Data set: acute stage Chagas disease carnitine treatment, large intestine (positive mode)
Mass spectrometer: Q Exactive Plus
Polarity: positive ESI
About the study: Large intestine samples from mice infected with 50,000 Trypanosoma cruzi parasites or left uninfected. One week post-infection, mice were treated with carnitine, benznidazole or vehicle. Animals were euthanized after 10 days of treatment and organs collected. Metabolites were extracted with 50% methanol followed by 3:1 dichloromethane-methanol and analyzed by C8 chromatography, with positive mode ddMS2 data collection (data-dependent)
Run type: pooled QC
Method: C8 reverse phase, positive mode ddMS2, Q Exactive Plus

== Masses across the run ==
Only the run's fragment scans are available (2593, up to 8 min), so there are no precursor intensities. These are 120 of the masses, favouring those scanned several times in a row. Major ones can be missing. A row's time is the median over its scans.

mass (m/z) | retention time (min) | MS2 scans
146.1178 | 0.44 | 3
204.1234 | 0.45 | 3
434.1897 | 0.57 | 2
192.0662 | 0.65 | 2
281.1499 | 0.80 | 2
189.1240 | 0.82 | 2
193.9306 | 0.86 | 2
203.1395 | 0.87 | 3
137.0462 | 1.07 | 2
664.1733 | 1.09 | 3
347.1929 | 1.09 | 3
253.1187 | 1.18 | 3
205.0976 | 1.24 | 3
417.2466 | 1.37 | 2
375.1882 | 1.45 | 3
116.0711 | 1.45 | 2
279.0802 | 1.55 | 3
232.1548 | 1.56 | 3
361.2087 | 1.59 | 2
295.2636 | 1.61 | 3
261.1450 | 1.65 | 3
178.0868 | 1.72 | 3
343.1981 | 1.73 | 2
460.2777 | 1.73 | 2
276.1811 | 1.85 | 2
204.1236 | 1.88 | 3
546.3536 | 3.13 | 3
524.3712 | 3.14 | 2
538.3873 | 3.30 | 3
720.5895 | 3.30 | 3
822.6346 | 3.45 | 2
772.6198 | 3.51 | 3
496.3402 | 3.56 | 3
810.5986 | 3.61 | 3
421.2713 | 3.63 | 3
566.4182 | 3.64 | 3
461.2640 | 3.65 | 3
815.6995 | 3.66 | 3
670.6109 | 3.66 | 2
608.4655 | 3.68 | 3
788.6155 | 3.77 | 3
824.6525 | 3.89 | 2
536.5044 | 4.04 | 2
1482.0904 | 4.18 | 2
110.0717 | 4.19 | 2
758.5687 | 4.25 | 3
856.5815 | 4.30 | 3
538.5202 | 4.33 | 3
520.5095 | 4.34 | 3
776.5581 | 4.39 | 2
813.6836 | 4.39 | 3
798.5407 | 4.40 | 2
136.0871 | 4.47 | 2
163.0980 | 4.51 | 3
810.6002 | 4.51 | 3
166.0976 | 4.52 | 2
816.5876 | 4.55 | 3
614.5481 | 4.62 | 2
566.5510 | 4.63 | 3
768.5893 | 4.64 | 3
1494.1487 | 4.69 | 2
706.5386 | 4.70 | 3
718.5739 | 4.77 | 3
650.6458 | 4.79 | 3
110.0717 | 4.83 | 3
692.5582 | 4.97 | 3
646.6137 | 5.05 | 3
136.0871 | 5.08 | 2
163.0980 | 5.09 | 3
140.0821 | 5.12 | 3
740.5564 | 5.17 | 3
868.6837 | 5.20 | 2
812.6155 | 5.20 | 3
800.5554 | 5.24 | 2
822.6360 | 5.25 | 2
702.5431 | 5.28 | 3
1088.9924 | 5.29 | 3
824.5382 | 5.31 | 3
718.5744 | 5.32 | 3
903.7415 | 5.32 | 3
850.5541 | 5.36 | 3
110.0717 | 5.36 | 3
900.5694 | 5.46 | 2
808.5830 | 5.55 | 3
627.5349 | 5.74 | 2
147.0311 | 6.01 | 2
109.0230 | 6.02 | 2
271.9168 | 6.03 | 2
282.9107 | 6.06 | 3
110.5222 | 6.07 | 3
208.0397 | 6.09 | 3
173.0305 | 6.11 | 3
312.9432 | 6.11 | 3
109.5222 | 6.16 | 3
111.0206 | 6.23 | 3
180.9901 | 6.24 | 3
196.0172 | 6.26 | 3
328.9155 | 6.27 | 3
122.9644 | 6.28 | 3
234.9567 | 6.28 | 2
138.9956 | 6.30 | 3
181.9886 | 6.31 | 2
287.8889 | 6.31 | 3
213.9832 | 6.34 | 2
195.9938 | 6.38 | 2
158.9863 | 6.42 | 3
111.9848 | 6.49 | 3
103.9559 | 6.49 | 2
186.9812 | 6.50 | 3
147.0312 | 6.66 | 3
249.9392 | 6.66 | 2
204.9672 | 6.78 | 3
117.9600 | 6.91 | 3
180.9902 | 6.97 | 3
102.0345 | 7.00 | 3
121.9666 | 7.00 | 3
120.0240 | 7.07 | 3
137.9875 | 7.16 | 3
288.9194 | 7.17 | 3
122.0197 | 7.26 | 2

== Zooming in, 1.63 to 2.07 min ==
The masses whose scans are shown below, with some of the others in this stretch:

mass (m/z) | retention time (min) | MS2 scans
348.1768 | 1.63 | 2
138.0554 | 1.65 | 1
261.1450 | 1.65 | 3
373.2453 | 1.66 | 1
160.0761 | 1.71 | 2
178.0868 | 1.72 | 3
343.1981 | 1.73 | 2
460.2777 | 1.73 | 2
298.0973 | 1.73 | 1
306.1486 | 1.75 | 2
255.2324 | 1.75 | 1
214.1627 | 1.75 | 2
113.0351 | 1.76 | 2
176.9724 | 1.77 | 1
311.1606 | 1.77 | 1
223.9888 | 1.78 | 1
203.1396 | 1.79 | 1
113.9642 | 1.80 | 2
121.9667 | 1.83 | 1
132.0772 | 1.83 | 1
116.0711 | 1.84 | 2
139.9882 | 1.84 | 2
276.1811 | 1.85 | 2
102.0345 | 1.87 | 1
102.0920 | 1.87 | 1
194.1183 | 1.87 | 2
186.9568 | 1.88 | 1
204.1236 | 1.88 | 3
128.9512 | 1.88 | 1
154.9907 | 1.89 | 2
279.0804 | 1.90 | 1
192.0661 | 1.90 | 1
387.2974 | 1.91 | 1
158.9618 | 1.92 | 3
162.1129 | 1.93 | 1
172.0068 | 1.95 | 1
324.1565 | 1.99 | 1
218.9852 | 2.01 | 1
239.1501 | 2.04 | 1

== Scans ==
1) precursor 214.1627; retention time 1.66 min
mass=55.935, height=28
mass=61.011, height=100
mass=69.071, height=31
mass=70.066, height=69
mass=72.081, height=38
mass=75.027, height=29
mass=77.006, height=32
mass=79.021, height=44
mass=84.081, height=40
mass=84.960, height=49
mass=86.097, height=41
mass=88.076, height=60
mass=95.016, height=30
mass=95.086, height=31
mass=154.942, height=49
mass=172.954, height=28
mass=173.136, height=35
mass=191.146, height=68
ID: Tentative composition C12H24NS+. This spectrum alone may not be enough to confirm it.

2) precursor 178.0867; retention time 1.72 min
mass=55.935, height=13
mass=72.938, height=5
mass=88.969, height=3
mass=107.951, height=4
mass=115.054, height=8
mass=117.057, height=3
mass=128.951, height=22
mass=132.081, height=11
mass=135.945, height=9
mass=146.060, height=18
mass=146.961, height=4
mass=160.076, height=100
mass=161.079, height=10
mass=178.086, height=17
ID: [M+H]+ of C10H11NO2, probably 5-Hydroxytryptophol, OCCc1c[nH]c2ccc(O)cc12. Estimated probability 0.82.
Annotated peaks: 115.054 C9H7+ (loss of CH5NO2) | 132.081 C9H10N+ (loss of CH2O2) | 146.060 C9H8NO+ (loss of CH4O) | 160.076 C10H10NO+ (loss of H2O) | 178.086 C10H12NO2+ (precursor)
Structure candidates for C10H11NO2 [M+H]+, most likely first: 0.82 5-Hydroxytryptophol, OCCc1c[nH]c2ccc(O)cc12 | 0.18 something else

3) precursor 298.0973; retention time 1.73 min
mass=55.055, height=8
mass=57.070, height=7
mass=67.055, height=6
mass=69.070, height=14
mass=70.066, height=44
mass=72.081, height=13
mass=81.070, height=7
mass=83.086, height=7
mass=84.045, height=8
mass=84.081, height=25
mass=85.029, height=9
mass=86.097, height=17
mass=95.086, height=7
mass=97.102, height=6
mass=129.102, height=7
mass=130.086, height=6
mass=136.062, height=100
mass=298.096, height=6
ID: [M+H]+ of C11H15N5O3S, probably 5'-methylthioadenosine, CSCC1OC(n2cnc3c(N)ncnc32)C(O)C1O. Estimated probability 0.79. Likely class: 5'-deoxyribonucleosides.
Annotated peaks: 55.055 C4H7+ | 57.070 C4H9+ | 67.055 C5H7+ | 69.070 C5H9+ | 70.066 C4H8N+ | 72.081 C4H10N+ | 81.070 C6H9+ | 83.086 C6H11+ | 84.045 C4H6NO+ | 84.081 C5H10N+ | 85.029 C4H5O2+ | 86.097 C5H12N+ | 95.086 C7H11+ | 97.102 C7H13+ | 129.102 C6H13N2O+ | 130.086 C6H12NO2+ | 136.062 C5H6N5+ protonated adenine | 298.096 C11H16N5O3S+ (precursor)
Structure candidates for C11H15N5O3S [M+H]+, most likely first: 0.79 5'-methylthioadenosine, CSCC1OC(n2cnc3c(N)ncnc32)C(O)C1O | 0.21 something else

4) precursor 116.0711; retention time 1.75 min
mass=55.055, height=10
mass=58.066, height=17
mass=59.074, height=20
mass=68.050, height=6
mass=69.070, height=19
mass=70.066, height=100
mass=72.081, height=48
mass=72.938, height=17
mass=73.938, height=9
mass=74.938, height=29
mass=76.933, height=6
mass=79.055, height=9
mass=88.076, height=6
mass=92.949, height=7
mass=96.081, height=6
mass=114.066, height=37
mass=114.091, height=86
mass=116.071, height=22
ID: C5H10NO2+; most likely C5H9NO2 as [M+H]+. No structure assigned.

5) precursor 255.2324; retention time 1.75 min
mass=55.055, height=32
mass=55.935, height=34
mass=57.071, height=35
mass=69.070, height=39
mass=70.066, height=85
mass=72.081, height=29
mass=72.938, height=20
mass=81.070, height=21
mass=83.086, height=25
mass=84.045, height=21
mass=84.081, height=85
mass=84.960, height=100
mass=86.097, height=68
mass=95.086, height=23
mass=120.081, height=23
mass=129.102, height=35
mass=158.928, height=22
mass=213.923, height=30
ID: By mass alone: 95.086 C7H11+, 83.086 C6H11+, 81.070 C6H9+, 69.070 C5H9+, 57.071 C4H9+, 55.055 C4H7+.

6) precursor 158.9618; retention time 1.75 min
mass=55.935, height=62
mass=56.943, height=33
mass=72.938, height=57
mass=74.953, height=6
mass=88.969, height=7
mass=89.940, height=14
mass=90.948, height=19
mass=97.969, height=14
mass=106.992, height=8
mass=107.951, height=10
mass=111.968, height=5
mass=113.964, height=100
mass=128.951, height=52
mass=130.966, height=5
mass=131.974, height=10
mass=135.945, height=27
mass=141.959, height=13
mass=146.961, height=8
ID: Likely salt cluster ion. Estimated probability 0.80.

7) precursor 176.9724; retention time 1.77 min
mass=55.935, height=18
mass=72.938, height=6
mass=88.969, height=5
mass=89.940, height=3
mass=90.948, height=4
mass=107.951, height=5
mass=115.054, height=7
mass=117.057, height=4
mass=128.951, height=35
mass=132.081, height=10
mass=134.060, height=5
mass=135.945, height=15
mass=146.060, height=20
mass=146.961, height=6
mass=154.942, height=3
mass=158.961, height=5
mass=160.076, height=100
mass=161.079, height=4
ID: Likely iron adduct ion: FeC3H7NO4+. Estimated probability 0.90.

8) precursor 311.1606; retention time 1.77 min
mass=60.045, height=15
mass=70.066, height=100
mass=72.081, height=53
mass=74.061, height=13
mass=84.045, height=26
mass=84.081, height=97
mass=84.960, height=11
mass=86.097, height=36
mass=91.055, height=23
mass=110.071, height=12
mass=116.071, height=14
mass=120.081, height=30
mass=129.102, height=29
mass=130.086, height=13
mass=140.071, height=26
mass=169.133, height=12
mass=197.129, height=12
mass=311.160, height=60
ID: Tentative composition C15H23N2O5+. This spectrum alone may not be enough to confirm it. Estimated probability 0.62.
Annotated peaks: 60.045 C2H6NO+ | 70.066 C4H8N+ | 72.081 C4H10N+ | 74.061 C3H8NO+ | 84.045 C4H6NO+ | 84.081 C5H10N+ | 86.097 C5H12N+ | 91.055 C7H7+ | 116.071 C5H10NO2+ | 120.081 C8H10N+ | 129.102 C6H13N2O+ | 130.086 C6H12NO2+ | 140.071 C7H10NO2+ | 169.133 C9H17N2O+ | 197.129 C10H17N2O2+ | 311.160 C15H23N2O5+ (precursor)

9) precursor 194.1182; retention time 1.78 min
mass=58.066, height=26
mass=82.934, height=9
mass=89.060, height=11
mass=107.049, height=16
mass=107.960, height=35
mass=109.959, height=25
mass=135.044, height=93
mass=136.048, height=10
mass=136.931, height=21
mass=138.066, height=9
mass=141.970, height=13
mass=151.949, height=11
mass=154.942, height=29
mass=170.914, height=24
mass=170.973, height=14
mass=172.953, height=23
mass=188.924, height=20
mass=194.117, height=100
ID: C11H16NO2+; most likely C11H15NO2 as [M+H]+. No structure assigned.

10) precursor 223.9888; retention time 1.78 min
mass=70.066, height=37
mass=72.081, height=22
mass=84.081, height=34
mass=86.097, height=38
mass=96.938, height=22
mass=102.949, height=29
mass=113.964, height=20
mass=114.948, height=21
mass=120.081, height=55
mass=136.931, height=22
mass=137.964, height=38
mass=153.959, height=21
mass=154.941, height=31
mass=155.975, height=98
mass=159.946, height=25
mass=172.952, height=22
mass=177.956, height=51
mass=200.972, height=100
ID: Likely inorganic or metal-containing ion. This scan alone may not settle the call. Estimated probability 0.78.

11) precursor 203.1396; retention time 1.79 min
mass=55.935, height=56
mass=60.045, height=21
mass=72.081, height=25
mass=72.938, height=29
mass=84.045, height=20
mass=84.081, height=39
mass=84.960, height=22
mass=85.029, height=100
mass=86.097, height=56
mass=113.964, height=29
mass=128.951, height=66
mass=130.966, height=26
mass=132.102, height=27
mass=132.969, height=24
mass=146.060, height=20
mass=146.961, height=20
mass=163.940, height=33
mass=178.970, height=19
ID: Composition C9H19N2O3+; not identified further. This scan alone may not settle the call. Much of the strong signal is not assigned to this ion.

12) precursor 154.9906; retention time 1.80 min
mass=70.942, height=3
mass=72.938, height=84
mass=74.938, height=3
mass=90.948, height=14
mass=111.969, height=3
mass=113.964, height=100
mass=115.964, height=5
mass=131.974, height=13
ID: Likely inorganic or metal-containing ion. Estimated probability 0.80.

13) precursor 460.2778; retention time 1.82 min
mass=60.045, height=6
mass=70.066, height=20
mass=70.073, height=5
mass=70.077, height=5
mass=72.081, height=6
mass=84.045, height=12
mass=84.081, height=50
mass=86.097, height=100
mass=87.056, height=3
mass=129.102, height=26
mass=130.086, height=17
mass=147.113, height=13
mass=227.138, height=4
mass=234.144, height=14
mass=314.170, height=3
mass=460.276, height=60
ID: By mass alone: 147.113 C6H15N2O2+, 86.097 C5H12N+, 84.081 C5H10N+, 84.045 C4H6NO+, 72.081 C4H10N+, 70.066 C4H8N+, 60.045 C2H6NO+. Possible markers: 86.097 (leucine or isoleucine immonium), 84.081 (lysine or pipecolate immonium), 70.066 (proline immonium).

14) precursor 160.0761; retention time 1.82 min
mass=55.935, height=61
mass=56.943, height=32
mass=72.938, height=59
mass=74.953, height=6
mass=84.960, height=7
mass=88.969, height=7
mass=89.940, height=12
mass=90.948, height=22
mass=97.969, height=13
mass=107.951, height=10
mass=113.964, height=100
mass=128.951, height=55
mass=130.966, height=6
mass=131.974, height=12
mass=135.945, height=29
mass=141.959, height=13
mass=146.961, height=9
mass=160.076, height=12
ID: Appears at about the same time as scan 2, and the two masses fit one molecule, C10H11NO2, as [M+H]+ there and [M+H-H2O]+ here. So this ion is probably C10H10NO+.

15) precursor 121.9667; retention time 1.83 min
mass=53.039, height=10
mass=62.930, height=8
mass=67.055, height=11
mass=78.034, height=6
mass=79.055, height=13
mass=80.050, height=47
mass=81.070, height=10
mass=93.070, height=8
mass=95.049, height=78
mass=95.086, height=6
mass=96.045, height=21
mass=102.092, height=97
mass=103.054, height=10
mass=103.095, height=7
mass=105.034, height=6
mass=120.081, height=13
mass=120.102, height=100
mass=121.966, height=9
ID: Likely inorganic or metal-containing ion. This scan alone may not settle the call. Estimated probability 0.78.

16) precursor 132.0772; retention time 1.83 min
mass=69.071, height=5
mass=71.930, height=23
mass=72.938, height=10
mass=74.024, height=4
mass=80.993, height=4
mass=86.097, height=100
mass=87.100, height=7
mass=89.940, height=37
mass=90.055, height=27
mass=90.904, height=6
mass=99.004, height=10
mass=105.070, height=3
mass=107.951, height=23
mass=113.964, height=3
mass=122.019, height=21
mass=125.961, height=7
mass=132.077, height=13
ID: Composition C4H10N3O2+; not identified further. Much of the strong signal is not assigned to this ion.

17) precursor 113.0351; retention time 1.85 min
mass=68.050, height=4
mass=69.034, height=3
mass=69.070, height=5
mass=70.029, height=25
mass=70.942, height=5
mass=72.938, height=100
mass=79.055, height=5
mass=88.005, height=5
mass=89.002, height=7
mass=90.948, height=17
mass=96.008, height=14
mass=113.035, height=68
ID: Composition C4H5N2O2+; not identified further. This scan alone may not settle the call. Much of the strong signal is not assigned to this ion.

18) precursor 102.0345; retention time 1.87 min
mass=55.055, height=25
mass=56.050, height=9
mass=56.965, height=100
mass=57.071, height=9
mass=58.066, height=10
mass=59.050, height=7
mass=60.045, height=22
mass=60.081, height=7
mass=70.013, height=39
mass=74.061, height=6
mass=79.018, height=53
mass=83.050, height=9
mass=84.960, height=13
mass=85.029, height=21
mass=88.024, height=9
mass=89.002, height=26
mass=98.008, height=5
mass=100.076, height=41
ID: No annotation.

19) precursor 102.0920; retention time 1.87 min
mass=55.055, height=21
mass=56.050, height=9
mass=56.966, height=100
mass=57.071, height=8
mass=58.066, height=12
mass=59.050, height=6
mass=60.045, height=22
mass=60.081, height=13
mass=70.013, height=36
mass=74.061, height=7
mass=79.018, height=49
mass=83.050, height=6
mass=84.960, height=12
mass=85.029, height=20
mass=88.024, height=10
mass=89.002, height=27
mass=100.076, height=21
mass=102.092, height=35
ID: Tentative composition C5H12NO+. Much of the strong signal is not assigned to this ion.

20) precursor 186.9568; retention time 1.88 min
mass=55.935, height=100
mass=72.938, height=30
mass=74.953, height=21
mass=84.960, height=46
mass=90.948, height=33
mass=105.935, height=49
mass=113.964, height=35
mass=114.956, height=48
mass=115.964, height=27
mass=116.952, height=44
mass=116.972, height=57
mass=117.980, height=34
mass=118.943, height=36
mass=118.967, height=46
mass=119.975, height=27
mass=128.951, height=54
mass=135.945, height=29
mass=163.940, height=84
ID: Likely inorganic or metal-containing ion. Estimated probability 0.80.

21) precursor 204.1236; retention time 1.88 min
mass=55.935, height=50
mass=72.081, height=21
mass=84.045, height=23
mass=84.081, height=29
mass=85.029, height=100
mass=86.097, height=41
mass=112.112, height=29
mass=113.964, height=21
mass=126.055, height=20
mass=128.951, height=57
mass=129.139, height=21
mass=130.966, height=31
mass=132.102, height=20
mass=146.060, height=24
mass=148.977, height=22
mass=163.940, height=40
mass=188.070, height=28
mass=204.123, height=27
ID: Tentative composition C9H18NO4+. Much of the strong signal is not assigned to this ion.

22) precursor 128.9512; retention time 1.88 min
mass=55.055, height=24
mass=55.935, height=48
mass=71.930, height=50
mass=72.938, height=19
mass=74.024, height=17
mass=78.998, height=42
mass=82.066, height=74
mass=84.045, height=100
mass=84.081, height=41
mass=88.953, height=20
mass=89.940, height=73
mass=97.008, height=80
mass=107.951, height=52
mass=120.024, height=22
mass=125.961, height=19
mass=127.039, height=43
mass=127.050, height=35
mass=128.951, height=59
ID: Unknown.

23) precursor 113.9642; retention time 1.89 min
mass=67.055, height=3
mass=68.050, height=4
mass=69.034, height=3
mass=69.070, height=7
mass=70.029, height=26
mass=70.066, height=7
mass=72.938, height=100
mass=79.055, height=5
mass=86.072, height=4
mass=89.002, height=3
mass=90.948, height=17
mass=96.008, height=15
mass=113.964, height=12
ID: Unknown.

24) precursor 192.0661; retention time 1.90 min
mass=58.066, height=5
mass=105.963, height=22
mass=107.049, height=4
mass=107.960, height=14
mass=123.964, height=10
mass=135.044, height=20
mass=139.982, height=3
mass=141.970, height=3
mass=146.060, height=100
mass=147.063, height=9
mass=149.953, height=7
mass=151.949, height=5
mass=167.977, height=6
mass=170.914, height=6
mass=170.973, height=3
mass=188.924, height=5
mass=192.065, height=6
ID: C10H10NO3+; most likely C10H9NO3 as [M+H]+. No structure assigned. This scan alone may not settle the call. Estimated probability 0.76.
Annotated peaks: 107.049 C7H7O+ (loss of C3H3NO2) | 135.044 C8H7O2+ (loss of C2H3NO) | 146.060 C9H8NO+ (loss of CH2O2) | 192.065 C10H10NO3+ (precursor)
Structure candidates for C10H9NO3 [M+H]+, most likely first: 0.42 5-hydroxyindole-3-acetic acid, O=C(O)Cc1c[nH]c2ccc(O)cc12 | 0.58 something else

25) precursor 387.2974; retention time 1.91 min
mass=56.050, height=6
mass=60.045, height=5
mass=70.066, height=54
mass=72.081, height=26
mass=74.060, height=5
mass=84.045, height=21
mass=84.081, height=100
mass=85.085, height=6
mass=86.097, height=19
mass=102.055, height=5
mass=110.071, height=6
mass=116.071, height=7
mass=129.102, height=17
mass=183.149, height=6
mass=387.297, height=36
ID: C19H39N4O4+; most likely C19H38N4O4 as [M+H]+. No structure assigned. Estimated probability 0.82.
Annotated peaks: 56.050 C3H6N+ | 60.045 C2H6NO+ | 70.066 C4H8N+ | 72.081 C4H10N+ | 74.060 C3H8NO+ | 84.045 C4H6NO+ | 84.081 C5H10N+ | 86.097 C5H12N+ | 102.055 C4H8NO2+ | 110.071 C5H8N3+ | 116.071 C5H10NO2+ | 129.102 C6H13N2O+ | 183.149 C10H19N2O+ | 387.297 C19H39N4O4+ (precursor)
Structure candidates for C19H38N4O4 [M+H]+, most likely first: 0.05 CCC(C)C(NC(=O)C(NC(=O)C(N)CCCCN(C)C)C(C)C)C(=O)O (in silico) | 0.05 CC(C)CC(NC(=O)C(NC(=O)C(N)CCCCN(C)C)C(C)C)C(=O)O (in silico) | 0.90 something else

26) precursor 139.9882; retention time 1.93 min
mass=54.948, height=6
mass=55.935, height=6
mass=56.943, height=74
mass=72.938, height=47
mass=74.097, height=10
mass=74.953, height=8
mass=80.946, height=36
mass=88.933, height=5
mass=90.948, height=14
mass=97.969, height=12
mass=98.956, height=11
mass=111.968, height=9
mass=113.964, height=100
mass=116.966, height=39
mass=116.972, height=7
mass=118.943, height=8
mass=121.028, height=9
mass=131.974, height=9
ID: Likely inorganic or metal-containing ion. Estimated probability 0.80.

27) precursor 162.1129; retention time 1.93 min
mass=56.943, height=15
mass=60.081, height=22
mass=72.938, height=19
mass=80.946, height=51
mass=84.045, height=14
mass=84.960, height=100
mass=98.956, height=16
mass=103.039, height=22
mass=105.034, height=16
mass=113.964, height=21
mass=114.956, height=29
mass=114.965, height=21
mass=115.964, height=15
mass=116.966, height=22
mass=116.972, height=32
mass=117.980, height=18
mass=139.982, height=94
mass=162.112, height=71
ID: Tentative composition C7H16NO3+. Much of the strong signal is not assigned to this ion.

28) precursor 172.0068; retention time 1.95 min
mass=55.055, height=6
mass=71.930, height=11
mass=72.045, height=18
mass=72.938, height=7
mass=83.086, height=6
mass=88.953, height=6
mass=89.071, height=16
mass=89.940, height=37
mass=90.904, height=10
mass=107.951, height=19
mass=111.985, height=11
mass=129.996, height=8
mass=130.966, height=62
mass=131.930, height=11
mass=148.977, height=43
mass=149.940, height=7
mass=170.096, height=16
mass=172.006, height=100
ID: Precursor loses C2H2O to 129.996, C2H4O2 to 111.985.

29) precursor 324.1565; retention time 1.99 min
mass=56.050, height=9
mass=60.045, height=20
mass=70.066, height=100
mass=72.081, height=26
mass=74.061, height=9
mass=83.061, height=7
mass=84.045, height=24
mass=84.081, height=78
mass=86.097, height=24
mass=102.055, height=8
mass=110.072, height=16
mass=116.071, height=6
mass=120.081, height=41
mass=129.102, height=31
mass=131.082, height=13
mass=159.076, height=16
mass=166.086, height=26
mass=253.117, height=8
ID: C15H22N3O5+; most likely C15H21N3O5 as [M+H]+. No structure assigned. Estimated probability 0.98.
Annotated peaks: 56.050 C3H6N+ | 60.045 C2H6NO+ | 70.066 C4H8N+ | 72.081 C4H10N+ | 74.061 C3H8NO+ | 83.061 C4H7N2+ | 84.045 C4H6NO+ | 84.081 C5H10N+ | 86.097 C5H12N+ | 102.055 C4H8NO2+ | 110.072 C5H8N3+ | 116.071 C5H10NO2+ | 120.081 C8H10N+ | 129.102 C6H13N2O+ | 131.082 C5H11N2O2+ | 159.076 C6H11N2O3+ | 166.086 C9H12NO2+
Structure candidates for C15H21N3O5 [M+H]+, most likely first: 0.29 Ala-Ser-Phe, CC(N)C(=O)NC(CO)C(=O)NC(Cc1ccccc1)C(=O)O | 0.08 Ser-Ala-Phe, CC(NC(=O)C(N)CO)C(=O)NC(Cc1ccccc1)C(=O)O | 0.63 something else

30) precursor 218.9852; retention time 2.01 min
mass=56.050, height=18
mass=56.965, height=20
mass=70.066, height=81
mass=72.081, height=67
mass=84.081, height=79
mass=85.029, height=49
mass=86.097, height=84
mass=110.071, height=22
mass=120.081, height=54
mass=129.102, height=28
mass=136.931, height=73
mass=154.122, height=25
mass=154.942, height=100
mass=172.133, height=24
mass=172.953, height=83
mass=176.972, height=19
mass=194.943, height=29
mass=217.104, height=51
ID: Likely inorganic or metal-containing ion. This scan alone may not settle the call. Estimated probability 0.78.

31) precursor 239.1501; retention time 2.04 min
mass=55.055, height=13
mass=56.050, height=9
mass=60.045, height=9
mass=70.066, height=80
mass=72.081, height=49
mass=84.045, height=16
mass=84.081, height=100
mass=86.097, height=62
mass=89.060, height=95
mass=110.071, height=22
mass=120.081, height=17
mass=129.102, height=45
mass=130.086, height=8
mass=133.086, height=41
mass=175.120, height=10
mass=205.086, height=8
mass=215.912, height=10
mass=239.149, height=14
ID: By mass alone: 120.081 C8H10N+, 110.071 C5H8N3+, 89.060 C4H9O2+, 86.097 C5H12N+, 84.081 C5H10N+, 84.045 C4H6NO+, 72.081 C4H10N+, 70.066 C4H8N+, 60.045 C2H6NO+, 56.050 C3H6N+. Possible markers: 120.081 (phenylalanine immonium), 110.071 (histidine immonium), 89.060 (polyethylene glycol unit).

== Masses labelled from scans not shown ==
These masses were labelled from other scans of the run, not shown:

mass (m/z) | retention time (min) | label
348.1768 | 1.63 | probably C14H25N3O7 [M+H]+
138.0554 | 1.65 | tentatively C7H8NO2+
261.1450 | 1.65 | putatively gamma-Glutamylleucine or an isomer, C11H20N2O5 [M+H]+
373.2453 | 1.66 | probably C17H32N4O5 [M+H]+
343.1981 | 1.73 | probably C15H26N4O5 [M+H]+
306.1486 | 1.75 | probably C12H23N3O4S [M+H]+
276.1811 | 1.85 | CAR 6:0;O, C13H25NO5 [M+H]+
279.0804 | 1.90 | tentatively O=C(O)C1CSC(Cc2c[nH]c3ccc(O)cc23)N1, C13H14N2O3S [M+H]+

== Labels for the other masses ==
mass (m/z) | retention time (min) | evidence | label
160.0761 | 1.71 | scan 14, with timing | probably [M+H-H2O]+ of the molecule that gives 178.0868 (likely 5-Hydroxytryptophol)
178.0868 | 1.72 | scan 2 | likely 5-Hydroxytryptophol, C10H11NO2 [M+H]+
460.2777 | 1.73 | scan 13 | unknown
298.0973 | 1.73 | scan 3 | likely 5'-methylthioadenosine, C11H15N5O3S [M+H]+
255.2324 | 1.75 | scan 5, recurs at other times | unknown (perhaps background, or a peak's tail)
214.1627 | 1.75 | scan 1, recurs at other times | tentatively C12H24NS+ (perhaps background, or a peak's tail)
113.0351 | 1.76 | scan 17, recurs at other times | probably C4H5N2O2+ (the spectrum may be mixed) (perhaps background, or a peak's tail)
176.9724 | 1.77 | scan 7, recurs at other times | probably an iron adduct ion (perhaps background, or a peak's tail)
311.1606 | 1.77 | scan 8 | tentatively C15H23N2O5+
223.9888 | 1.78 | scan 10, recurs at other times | probably an inorganic or metal-containing ion (perhaps background, or a peak's tail)
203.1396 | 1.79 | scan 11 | probably C9H19N2O3+ (the spectrum may be mixed)
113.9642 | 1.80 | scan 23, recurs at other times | unknown (perhaps background, or a peak's tail)
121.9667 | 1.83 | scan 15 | probably an inorganic or metal-containing ion
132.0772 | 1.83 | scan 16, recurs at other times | probably C4H10N3O2+ (the spectrum may be mixed) (perhaps background, or a peak's tail)
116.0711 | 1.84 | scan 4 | probably C5H9NO2 [M+H]+
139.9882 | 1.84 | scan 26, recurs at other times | probably an inorganic or metal-containing ion (perhaps background, or a peak's tail)
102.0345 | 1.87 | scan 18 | unknown
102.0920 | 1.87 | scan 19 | tentatively C5H12NO+ (the spectrum may be mixed)
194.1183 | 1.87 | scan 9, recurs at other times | probably C11H15NO2 [M+H]+ (perhaps background, or a peak's tail)
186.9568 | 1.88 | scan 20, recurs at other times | probably an inorganic or metal-containing ion (perhaps background, or a peak's tail)
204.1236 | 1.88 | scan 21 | tentatively C9H18NO4+ (the spectrum may be mixed)
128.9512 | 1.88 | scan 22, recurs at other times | unknown (perhaps background, or a peak's tail)
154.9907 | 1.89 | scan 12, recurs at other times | probably an inorganic or metal-containing ion (perhaps background, or a peak's tail)
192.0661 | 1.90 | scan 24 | probably C10H9NO3 [M+H]+
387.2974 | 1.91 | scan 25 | probably C19H38N4O4 [M+H]+
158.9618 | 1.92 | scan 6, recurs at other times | probably a salt cluster ion (perhaps background, or a peak's tail)
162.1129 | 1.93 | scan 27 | tentatively C7H16NO3+ (the spectrum may be mixed)
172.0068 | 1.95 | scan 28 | unknown
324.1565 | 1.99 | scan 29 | probably C15H21N3O5 [M+H]+
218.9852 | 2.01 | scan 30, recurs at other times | probably an inorganic or metal-containing ion (perhaps background, or a peak's tail)
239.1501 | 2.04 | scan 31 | unknown

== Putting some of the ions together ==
- At 1.72 min, 2 masses probably come from one molecule, likely 5-Hydroxytryptophol (C10H11NO2): 178.0868 [M+H]+ and 160.0761 [M+H-H2O]+.